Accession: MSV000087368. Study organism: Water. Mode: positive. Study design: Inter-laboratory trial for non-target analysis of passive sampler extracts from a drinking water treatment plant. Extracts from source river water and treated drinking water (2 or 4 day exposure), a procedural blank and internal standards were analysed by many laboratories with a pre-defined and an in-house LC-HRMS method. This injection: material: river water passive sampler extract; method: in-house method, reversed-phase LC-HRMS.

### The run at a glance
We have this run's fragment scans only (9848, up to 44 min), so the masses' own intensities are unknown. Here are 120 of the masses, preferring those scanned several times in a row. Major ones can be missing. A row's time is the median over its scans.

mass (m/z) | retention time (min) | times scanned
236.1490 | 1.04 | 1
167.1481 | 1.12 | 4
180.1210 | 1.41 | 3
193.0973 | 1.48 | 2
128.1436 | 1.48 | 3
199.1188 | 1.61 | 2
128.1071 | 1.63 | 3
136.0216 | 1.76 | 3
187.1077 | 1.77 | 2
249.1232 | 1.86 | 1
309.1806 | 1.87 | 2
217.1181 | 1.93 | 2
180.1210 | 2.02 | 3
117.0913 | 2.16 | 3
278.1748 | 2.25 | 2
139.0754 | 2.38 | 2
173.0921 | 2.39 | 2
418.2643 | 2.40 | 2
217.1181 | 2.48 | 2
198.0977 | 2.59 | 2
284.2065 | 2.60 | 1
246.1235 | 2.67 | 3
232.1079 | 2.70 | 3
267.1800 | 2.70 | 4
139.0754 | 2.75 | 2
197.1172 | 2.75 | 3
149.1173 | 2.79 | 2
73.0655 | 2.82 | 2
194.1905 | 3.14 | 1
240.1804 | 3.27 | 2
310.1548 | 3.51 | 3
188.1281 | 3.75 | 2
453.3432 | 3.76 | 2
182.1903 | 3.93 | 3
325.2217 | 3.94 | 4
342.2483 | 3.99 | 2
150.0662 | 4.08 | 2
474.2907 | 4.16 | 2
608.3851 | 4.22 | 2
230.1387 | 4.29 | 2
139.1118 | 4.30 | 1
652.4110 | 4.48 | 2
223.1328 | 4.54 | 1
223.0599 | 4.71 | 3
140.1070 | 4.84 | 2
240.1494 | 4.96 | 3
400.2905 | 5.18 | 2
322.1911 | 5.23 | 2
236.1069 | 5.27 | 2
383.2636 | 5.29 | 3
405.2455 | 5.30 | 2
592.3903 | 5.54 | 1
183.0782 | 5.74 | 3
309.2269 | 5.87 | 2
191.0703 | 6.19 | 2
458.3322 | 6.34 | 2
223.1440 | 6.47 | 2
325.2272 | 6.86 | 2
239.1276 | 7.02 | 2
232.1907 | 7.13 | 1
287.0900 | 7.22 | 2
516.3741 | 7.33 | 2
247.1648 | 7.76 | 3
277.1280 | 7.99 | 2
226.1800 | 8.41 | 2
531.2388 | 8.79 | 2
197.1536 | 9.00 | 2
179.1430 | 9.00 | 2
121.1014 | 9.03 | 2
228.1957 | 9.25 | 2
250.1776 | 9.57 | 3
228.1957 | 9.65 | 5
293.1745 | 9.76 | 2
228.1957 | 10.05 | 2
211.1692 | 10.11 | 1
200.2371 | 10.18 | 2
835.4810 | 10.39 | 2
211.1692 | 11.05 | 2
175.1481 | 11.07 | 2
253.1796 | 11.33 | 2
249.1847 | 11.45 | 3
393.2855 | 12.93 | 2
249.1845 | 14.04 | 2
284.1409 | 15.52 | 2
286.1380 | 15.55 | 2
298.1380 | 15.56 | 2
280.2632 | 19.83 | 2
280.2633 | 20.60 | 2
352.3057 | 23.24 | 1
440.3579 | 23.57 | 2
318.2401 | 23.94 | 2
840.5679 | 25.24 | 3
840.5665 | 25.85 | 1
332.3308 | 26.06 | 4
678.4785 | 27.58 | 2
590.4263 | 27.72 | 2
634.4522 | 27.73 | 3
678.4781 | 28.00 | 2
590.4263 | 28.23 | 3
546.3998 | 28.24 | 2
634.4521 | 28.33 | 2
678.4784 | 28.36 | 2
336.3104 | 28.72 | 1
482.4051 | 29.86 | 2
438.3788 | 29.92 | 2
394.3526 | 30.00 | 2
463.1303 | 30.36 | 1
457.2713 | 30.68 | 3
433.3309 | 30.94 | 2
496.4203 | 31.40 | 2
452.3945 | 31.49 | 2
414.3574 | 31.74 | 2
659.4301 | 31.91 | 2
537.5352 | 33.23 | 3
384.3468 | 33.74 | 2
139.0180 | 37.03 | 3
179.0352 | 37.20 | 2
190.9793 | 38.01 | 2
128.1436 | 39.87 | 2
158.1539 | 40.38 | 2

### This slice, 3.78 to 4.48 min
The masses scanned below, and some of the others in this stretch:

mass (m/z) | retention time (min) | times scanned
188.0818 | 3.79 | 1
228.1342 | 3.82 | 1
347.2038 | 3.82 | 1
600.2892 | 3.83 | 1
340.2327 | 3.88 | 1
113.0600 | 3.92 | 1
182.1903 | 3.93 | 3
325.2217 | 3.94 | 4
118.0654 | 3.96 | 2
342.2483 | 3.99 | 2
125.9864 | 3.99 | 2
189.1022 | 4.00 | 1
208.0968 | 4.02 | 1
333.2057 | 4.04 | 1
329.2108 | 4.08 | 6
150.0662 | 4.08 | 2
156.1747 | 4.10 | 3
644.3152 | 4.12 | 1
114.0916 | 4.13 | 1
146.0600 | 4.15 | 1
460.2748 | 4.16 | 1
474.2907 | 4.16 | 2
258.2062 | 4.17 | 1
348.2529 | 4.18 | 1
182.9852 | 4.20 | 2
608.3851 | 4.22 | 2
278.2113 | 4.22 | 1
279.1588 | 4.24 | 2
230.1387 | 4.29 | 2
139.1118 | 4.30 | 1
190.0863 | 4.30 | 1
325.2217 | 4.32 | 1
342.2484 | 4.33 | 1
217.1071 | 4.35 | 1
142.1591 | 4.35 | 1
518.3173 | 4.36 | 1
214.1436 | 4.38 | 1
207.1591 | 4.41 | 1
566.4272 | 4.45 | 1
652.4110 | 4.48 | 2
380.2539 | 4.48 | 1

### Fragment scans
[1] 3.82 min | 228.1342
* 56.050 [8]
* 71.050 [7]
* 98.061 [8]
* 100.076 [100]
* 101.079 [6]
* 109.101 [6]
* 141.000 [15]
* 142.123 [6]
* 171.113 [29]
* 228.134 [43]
Low-mass fragments fit 171.113 C8H15N2O2+, 142.123 C8H16NO+, 109.101 C8H13+, 100.076 C5H10NO+. Tentative formulas, best first: C10H18N3O3+, score 0.45.

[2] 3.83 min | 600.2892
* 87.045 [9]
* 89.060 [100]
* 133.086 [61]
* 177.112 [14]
Low-mass fragments fit 133.086 C6H13O3+, 89.060 C4H9O2+. Possible markers: 133.086 (polyethylene glycol unit), 89.060 (polyethylene glycol unit).

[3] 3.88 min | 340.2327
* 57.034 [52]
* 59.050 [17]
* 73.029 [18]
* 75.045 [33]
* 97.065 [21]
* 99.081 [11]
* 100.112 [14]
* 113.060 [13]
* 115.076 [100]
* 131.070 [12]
Ion C15H34NO7+, likely [M+NH4]+ of C15H30O7; structure open. (p = 0.98).
Assigned peaks:
  131.070 C6H11O3+
  115.076 C6H11O2+
  113.060 C6H9O2+
  99.081 C6H11O+
  97.065 C6H9O+
  75.045 C3H7O2+
  73.029 C3H5O2+
  59.050 C3H7O+
  57.034 C3H5O+

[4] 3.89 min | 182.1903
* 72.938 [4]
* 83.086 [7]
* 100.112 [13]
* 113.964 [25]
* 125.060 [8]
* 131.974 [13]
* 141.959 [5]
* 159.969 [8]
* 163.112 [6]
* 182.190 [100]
Tentative composition C12H24N+.

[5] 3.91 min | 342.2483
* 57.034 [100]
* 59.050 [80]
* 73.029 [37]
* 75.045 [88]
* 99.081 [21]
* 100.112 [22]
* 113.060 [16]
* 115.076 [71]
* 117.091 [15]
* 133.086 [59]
Composition C15H36NO7+; not identified further. (p = 0.98).
Assigned peaks:
  133.086 C6H13O3+
  117.091 C6H13O2+
  115.076 C6H11O2+
  113.060 C6H9O2+
  99.081 C6H11O+
  75.045 C3H7O2+
  73.029 C3H5O2+
  59.050 C3H7O+
  57.034 C3H5O+

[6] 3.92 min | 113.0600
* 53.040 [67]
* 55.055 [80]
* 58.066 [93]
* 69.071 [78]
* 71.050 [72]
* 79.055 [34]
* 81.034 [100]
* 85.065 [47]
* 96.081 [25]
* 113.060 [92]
Ion C6H9O2+, likely [M+H]+ of C6H8O2; structure open. (p = 0.81).
Assigned peaks:
  113.060 C6H9O2+ (precursor)
  85.065 C5H9O+
  81.034 C5H5O+
  71.050 C4H7O+
  69.071 C5H9+
  55.055 C4H7+
  53.040 C4H5+

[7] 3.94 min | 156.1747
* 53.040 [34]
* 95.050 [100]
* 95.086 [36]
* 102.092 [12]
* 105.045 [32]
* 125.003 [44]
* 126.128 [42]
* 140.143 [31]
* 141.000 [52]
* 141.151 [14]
Tentative composition C10H22N+. Much of the strong signal is not assigned to this ion.

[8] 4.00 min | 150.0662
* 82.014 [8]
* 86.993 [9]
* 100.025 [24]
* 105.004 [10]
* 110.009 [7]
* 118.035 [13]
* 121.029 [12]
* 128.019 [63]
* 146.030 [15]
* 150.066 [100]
Unassigned.

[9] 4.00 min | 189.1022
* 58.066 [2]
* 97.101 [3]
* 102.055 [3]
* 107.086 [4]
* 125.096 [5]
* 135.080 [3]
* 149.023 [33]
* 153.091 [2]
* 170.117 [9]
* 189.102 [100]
Low-mass fragments fit 135.080 C9H11O+, 125.096 C8H13O+, 107.086 C8H11+, 97.101 C7H13+.

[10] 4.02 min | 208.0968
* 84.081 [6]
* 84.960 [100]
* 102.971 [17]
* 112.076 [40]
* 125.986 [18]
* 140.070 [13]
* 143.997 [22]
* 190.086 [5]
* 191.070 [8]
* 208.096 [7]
Tentative composition C11H14NO3+. The call may need more than this one scan. Much of the strong signal is not assigned to this ion.

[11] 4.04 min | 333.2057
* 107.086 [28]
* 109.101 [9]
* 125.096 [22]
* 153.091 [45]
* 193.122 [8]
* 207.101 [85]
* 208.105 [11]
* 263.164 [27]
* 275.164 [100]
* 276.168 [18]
Tentatively Cannabichromanon, CCCCCc1cc(O)c2c(c1)OC(C)(C)C(CCC(C)=O)C2=O or a related isomer (C20H28O4, [M+H]+). (p = 0.52).
Assigned peaks:
  275.164 C17H23O3+
  263.164 C16H23O3+
  207.101 C12H15O3+
  193.122 C12H17O2+
  153.091 C9H13O2+
  125.096 C8H13O+
  109.101 C8H13+
  107.086 C8H11+
Possible structures for C20H28O4 [M+H]+ (probability):
  Cannabichromanon, CCCCCc1cc(O)c2c(c1)OC(C)(C)C(CCC(C)=O)C2=O, p=0.47
  something else, p=0.53

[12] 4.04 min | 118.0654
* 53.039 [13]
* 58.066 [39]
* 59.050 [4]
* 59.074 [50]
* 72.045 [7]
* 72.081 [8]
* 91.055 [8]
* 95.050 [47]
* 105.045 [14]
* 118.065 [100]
Tentative composition C8H8N+. The call may need more than this one scan.

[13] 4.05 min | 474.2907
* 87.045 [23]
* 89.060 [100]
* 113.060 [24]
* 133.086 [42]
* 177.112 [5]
Ion C20H44NO11+, likely [M+NH4]+ of C20H40O11; structure open. (p = 0.90).
Assigned peaks:
  177.112 C8H17O4+
  133.086 C6H13O3+
  113.060 C6H9O2+
  89.060 C4H9O2+
  87.045 C4H7O2+
Possible structures for C20H40O11 [M+NH4]+ (probability):
  O=C(O)CCCOCCOCCOCCOCCOCCOCCOCCOCCO (in silico), p=0.07
  COC(=O)CCOCCOCCOCCOCCOCCOCCOCCOCCO, p=0.06
  something else, p=0.87

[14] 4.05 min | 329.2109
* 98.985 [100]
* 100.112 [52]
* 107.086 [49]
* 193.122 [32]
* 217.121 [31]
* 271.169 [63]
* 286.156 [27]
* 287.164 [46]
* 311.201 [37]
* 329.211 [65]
Ion C21H29O3+, likely [M+H]+ of C21H28O3; structure open. (p = 0.81).
Assigned peaks:
  329.211 C21H29O3+ (precursor)
  311.201 C21H27O2+
  287.164 C18H23O3+
  286.156 C18H22O3+•
  271.169 C18H23O2+
  193.122 C12H17O2+
  107.086 C8H11+
Possible structures for C21H28O3 [M+H]+ (probability):
  CCCCCc1cc(O)c2c(c1)OC(C)(C)C1=C2C(=O)C(C)CC1, p=0.08
  CCCCCc1cc(O)c2c(c1)OC(C)(C)C1=C2CC(C)CC1=O, p=0.08
  something else, p=0.84

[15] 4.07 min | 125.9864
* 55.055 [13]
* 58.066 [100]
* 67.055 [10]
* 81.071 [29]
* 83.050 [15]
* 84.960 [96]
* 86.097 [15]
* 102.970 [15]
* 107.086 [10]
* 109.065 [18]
Not annotated.

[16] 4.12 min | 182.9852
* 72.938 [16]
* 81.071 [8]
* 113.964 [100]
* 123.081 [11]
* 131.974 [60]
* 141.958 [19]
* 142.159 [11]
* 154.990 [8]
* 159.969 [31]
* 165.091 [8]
Reads as iron adduct ion (FeC5H7N2O2+). A better scan would help confirm this. (p = 0.92)

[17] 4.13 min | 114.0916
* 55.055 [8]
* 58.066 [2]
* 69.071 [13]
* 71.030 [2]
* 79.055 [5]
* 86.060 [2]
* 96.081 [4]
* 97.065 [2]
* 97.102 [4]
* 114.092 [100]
Likely Caprolactam, OC1=NCCCCC1 or a close isomer (C6H11NO, [M+H]+). (p = 0.72).
Assigned peaks:
  114.092 C6H12NO+ (precursor)
  97.065 C6H9O+
  96.081 C6H10N+
  86.060 C4H8NO+
  79.055 C6H7+
  69.071 C5H9+
  58.066 C3H8N+
  55.055 C4H7+
Possible structures for C6H11NO [M+H]+ (probability):
  Caprolactam, OC1=NCCCCC1, p=0.35
  Cyclohexanone oxime, ON=C1CCCCC1, p=0.07
  something else, p=0.58

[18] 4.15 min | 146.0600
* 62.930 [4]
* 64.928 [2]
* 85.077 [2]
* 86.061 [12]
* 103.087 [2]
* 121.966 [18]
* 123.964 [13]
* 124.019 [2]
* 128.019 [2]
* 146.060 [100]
Tentative composition C9H8NO+.

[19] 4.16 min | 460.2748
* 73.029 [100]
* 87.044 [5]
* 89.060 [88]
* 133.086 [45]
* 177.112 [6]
Ion C19H42NO11+, likely [M+NH4]+ of C19H38O11; structure open. (p = 0.96). Class: Carboxylic acids and derivatives.
Assigned peaks:
  177.112 C8H17O4+
  133.086 C6H13O3+
  89.060 C4H9O2+
  87.044 C4H7O2+
  73.029 C3H5O2+
Possible structures for C19H38O11 [M+NH4]+ (probability):
  O=COCCOCCOCCOCCOCCOCCOCCOCCOCCO (in silico), p=0.21
  something else, p=0.79

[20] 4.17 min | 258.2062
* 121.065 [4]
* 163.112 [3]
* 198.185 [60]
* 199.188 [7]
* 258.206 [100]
Composition C14H28NO3+; not identified further. (p = 0.98).
Assigned peaks:
  258.206 C14H28NO3+ (precursor)
  198.185 C12H24NO+
  163.112 C11H15O+
  121.065 C8H9O+
Possible structures for C14H27NO3 [M+H]+ (probability):
  12-acetamidododecanoic acid, CC(=O)NCCCCCCCCCCCC(=O)O, p=0.11
  CCCCCC1CCCC(CC(=O)O)N1CCO, p=0.10
  something else, p=0.79

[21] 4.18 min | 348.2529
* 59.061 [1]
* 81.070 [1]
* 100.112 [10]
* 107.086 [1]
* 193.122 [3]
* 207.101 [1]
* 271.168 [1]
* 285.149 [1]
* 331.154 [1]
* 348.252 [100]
Composition C21H34NO3+; not identified further. (p = 0.99).
Assigned peaks:
  348.252 C21H34NO3+ (precursor)
  207.101 C12H15O3+
  193.122 C12H17O2+
  107.086 C8H11+
  81.070 C6H9+

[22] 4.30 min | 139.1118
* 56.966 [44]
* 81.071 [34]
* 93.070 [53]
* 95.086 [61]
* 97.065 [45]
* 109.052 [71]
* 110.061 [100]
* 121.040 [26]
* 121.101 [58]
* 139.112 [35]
Ion C9H15O+, likely [M+H]+ of C9H14O; structure open. (p = 0.94).
Assigned peaks:
  139.112 C9H15O+ (precursor)
  121.101 C9H13+
  97.065 C6H9O+
  95.086 C7H11+
  93.070 C7H9+
  81.071 C6H9+

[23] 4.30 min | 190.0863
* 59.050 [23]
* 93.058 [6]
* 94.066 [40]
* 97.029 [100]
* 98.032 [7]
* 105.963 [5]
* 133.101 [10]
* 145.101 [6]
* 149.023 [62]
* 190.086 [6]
Ion C11H12NO2+, likely [M+H]+ of C11H11NO2; structure open. (p = 0.77).
Assigned peaks:
  190.086 C11H12NO2+ (precursor)
  97.029 C5H5O2+
  94.066 C6H8N+
  59.050 C3H7O+

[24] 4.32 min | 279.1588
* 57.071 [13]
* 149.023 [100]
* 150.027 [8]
Ion C16H23O4+, likely [M+H]+ of C16H22O4; structure open. (p = 0.99).
Assigned peaks:
  149.023 C8H5O3+
  57.071 C4H9+

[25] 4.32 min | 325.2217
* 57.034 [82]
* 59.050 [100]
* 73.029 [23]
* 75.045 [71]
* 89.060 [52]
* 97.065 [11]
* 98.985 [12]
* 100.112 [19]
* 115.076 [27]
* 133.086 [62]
Ion C15H33O7+, likely [M+H]+ of C15H32O7; structure open. (p = 0.79).
Assigned peaks:
  133.086 C6H13O3+
  115.076 C6H11O2+
  97.065 C6H9O+
  89.060 C4H9O2+
  75.045 C3H7O2+
  73.029 C3H5O2+
  59.050 C3H7O+
  57.034 C3H5O+

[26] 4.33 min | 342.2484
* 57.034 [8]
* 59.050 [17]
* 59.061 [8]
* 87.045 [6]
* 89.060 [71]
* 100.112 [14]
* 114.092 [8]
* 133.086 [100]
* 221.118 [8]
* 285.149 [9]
Appears at about the same time as scan 25, and together they fit one molecule, C15H32O7, as [M+H]+ there and [M+NH4]+ here. The ion is then C15H36NO7+.
Assigned peaks:
  133.086 C6H13O3+
  89.060 C4H9O2+
  87.045 C4H7O2+
  59.050 C3H7O+
  57.034 C3H5O+

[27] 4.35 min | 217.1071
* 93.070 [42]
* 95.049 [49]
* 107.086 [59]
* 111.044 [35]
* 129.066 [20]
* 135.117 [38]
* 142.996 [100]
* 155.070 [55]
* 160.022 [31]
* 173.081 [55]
Tentative composition C10H17O5+. (p = 0.52).
Assigned peaks:
  173.081 C8H13O4+
  155.070 C8H11O3+
  111.044 C6H7O2+
  107.086 C8H11+
  95.049 C6H7O+
  93.070 C7H9+
Possible structures for C10H16O5 [M+H]+ (probability):
  Lactone G (AA-DEG), O=C1CCCCC(=O)OCCOCCO1, p=0.25
  something else, p=0.75

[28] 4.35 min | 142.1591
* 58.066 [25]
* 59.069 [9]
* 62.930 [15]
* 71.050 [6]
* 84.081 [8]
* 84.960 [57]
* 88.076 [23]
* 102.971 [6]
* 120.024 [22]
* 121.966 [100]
Composition C9H20N+; not identified further. A better scan would help confirm this. Much of the strong signal is not assigned to this ion.

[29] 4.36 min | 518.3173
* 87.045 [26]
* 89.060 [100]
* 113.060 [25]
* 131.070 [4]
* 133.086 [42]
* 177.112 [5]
Ion C22H48NO12+, likely [M+NH4]+ of C22H44O12; structure open. (p = 0.96).
Assigned peaks:
  177.112 C8H17O4+
  133.086 C6H13O3+
  131.070 C6H11O3+
  113.060 C6H9O2+
  89.060 C4H9O2+
  87.045 C4H7O2+
Possible structures (probability):
  COC(=O)CCOCCOCCOCCOCCOCCOCCOCCOCCOCCO as [M+NH4]+, p=0.10
  OCCOCCOCCOCCOCCOC=COCCOCCOCCOCCOCCO as [M+NH4]+ (in silico), p=0.07
  NOCCOCCOCCOCCOCCOCCOCCOCCOCCOCCOCCO as [M+H]+, p=0.03
  something else, p=0.80

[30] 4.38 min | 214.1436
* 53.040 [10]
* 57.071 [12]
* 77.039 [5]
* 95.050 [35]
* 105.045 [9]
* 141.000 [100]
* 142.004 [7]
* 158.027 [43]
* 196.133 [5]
Tentative composition C11H20NO3+. Another ion of the same compound would help confirm this. Much of the strong signal is not assigned to this ion.

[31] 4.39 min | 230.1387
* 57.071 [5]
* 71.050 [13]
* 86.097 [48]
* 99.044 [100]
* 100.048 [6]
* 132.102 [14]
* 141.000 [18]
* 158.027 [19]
Ion C11H20NO4+, likely [M+H]+ of C11H19NO4; structure open. (p = 0.93).
Assigned peaks:
  132.102 C6H14NO2+
  99.044 C5H7O2+
  86.097 C5H12N+
  71.050 C4H7O+
  57.071 C4H9+
Possible structures for C11H19NO4 [M+H]+ (probability):
  4-methyl-2-(4-oxopentanoylamino)pentanoic acid, CC(=O)CCC(=O)NC(CC(C)C)C(=O)O, p=0.35
  something else, p=0.65

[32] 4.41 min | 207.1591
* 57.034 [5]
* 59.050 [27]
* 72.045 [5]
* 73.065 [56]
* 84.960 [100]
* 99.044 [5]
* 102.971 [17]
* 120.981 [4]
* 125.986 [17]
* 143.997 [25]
Ion C10H23O4+, likely [M+H]+ of C10H22O4; structure open. Much of the strong signal is not assigned to this ion.

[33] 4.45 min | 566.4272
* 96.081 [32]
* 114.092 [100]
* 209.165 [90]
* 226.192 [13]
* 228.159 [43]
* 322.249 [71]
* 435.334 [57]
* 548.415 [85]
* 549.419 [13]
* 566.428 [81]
Tentatively O=C1CCCCCNC(=O)CCCCCNC(=O)CCCCCNC(=O)CCCCCNC(=O)CCCCCN1 (C30H55N5O5, [M+H]+). (p = 0.57).
Assigned peaks:
  566.428 C30H56N5O5+ (precursor)
  322.249 C18H32N3O2+
  228.159 C12H22NO3+
  226.192 C12H24N3O+
  209.165 C12H21N2O+
  114.092 C6H12NO+
  96.081 C6H10N+
Possible structures for C30H55N5O5 [M+H]+ (probability):
  O=C1CCCCCNC(=O)CCCCCNC(=O)CCCCCNC(=O)CCCCCNC(=O)CCCCCN1, p=0.57
  something else, p=0.43

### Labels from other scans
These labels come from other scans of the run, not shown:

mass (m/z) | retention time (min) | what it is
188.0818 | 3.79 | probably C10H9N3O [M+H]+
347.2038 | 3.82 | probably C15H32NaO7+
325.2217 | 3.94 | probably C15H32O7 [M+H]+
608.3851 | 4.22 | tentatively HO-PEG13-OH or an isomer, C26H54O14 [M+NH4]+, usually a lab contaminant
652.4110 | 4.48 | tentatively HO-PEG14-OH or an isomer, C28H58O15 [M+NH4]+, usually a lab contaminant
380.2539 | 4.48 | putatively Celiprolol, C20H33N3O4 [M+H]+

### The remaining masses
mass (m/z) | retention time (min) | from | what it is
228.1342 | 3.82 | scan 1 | no label
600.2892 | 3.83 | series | probably an ethoxylated polymer, in a series 44.026 Da apart in neutral mass
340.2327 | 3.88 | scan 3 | probably C15H30O7 [M+NH4]+
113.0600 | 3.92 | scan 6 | probably C6H8O2 [M+H]+
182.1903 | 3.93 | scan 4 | tentatively C12H24N+
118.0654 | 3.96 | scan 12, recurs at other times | tentatively C8H8N+ (perhaps background, or a peak's tail)
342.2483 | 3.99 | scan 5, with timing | probably [M+NH4]+ of the molecule that gives 325.2217 (C15H32O7)
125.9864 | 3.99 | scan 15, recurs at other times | no label (perhaps background, or a peak's tail)
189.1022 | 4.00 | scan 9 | no label
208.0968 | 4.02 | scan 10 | tentatively C11H14NO3+ (the spectrum may be mixed)
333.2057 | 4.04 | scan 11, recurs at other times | tentatively Cannabichromanon or an isomer, C20H28O4 [M+H]+ (perhaps background, or a peak's tail)
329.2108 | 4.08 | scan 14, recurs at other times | probably C21H28O3 [M+H]+ (perhaps background, or a peak's tail)
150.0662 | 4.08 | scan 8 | no label
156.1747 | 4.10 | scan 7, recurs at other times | tentatively C10H22N+ (the spectrum may be mixed) (perhaps background, or a peak's tail)
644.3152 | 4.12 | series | probably an ethoxylated polymer, in a series 44.026 Da apart in neutral mass
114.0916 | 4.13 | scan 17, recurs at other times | likely Caprolactam or an isomer, C6H11NO [M+H]+, usually a lab contaminant (perhaps background, or a peak's tail)
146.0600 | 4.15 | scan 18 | tentatively C9H8NO+
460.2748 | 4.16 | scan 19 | probably C19H38O11 [M+NH4]+, in a PEG-type series, so probably a contaminant
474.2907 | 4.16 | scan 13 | probably C20H40O11 [M+NH4]+, in a PEG-type series, so probably a contaminant
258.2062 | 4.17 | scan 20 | C14H28NO3+
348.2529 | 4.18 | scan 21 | C21H34NO3+
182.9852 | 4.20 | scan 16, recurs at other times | probably an iron adduct ion (perhaps background, or a peak's tail)
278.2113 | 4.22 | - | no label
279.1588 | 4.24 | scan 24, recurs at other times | probably C16H22O4 [M+H]+ (perhaps background, or a peak's tail)
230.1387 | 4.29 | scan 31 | probably C11H19NO4 [M+H]+
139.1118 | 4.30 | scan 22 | probably C9H14O [M+H]+
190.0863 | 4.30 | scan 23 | probably C11H11NO2 [M+H]+
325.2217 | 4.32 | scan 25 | probably C15H32O7 [M+H]+
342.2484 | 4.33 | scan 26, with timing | probably [M+NH4]+ of the molecule that gives 325.2217 (C15H32O7)
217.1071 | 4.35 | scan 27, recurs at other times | tentatively C10H17O5+ (perhaps background, or a peak's tail)
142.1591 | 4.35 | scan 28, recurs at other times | probably C9H20N+ (the spectrum may be mixed) (perhaps background, or a peak's tail)
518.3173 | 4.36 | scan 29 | probably C22H44O12 [M+NH4]+, in a PEG-type series, so probably a contaminant
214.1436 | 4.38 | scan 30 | tentatively C11H20NO3+ (the spectrum may be mixed)
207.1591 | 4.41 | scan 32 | probably C10H22O4 [M+H]+ (the spectrum may be mixed)
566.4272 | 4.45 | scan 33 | tentatively O=C1CCCCCNC(=O)CCCCCNC(=O)CCCCCNC(=O)CCCCCNC(=O)CCCCCN1, C30H55N5O5 [M+H]+, usually a lab contaminant

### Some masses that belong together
- At 3.94 min, 2 masses probably come from one molecule, C15H32O7: 325.2217 [M+H]+ and 342.2483 [M+NH4]+.
- At 4.32 min, 2 masses probably come from one molecule, C15H32O7: 325.2217 [M+H]+ and 342.2484 [M+NH4]+.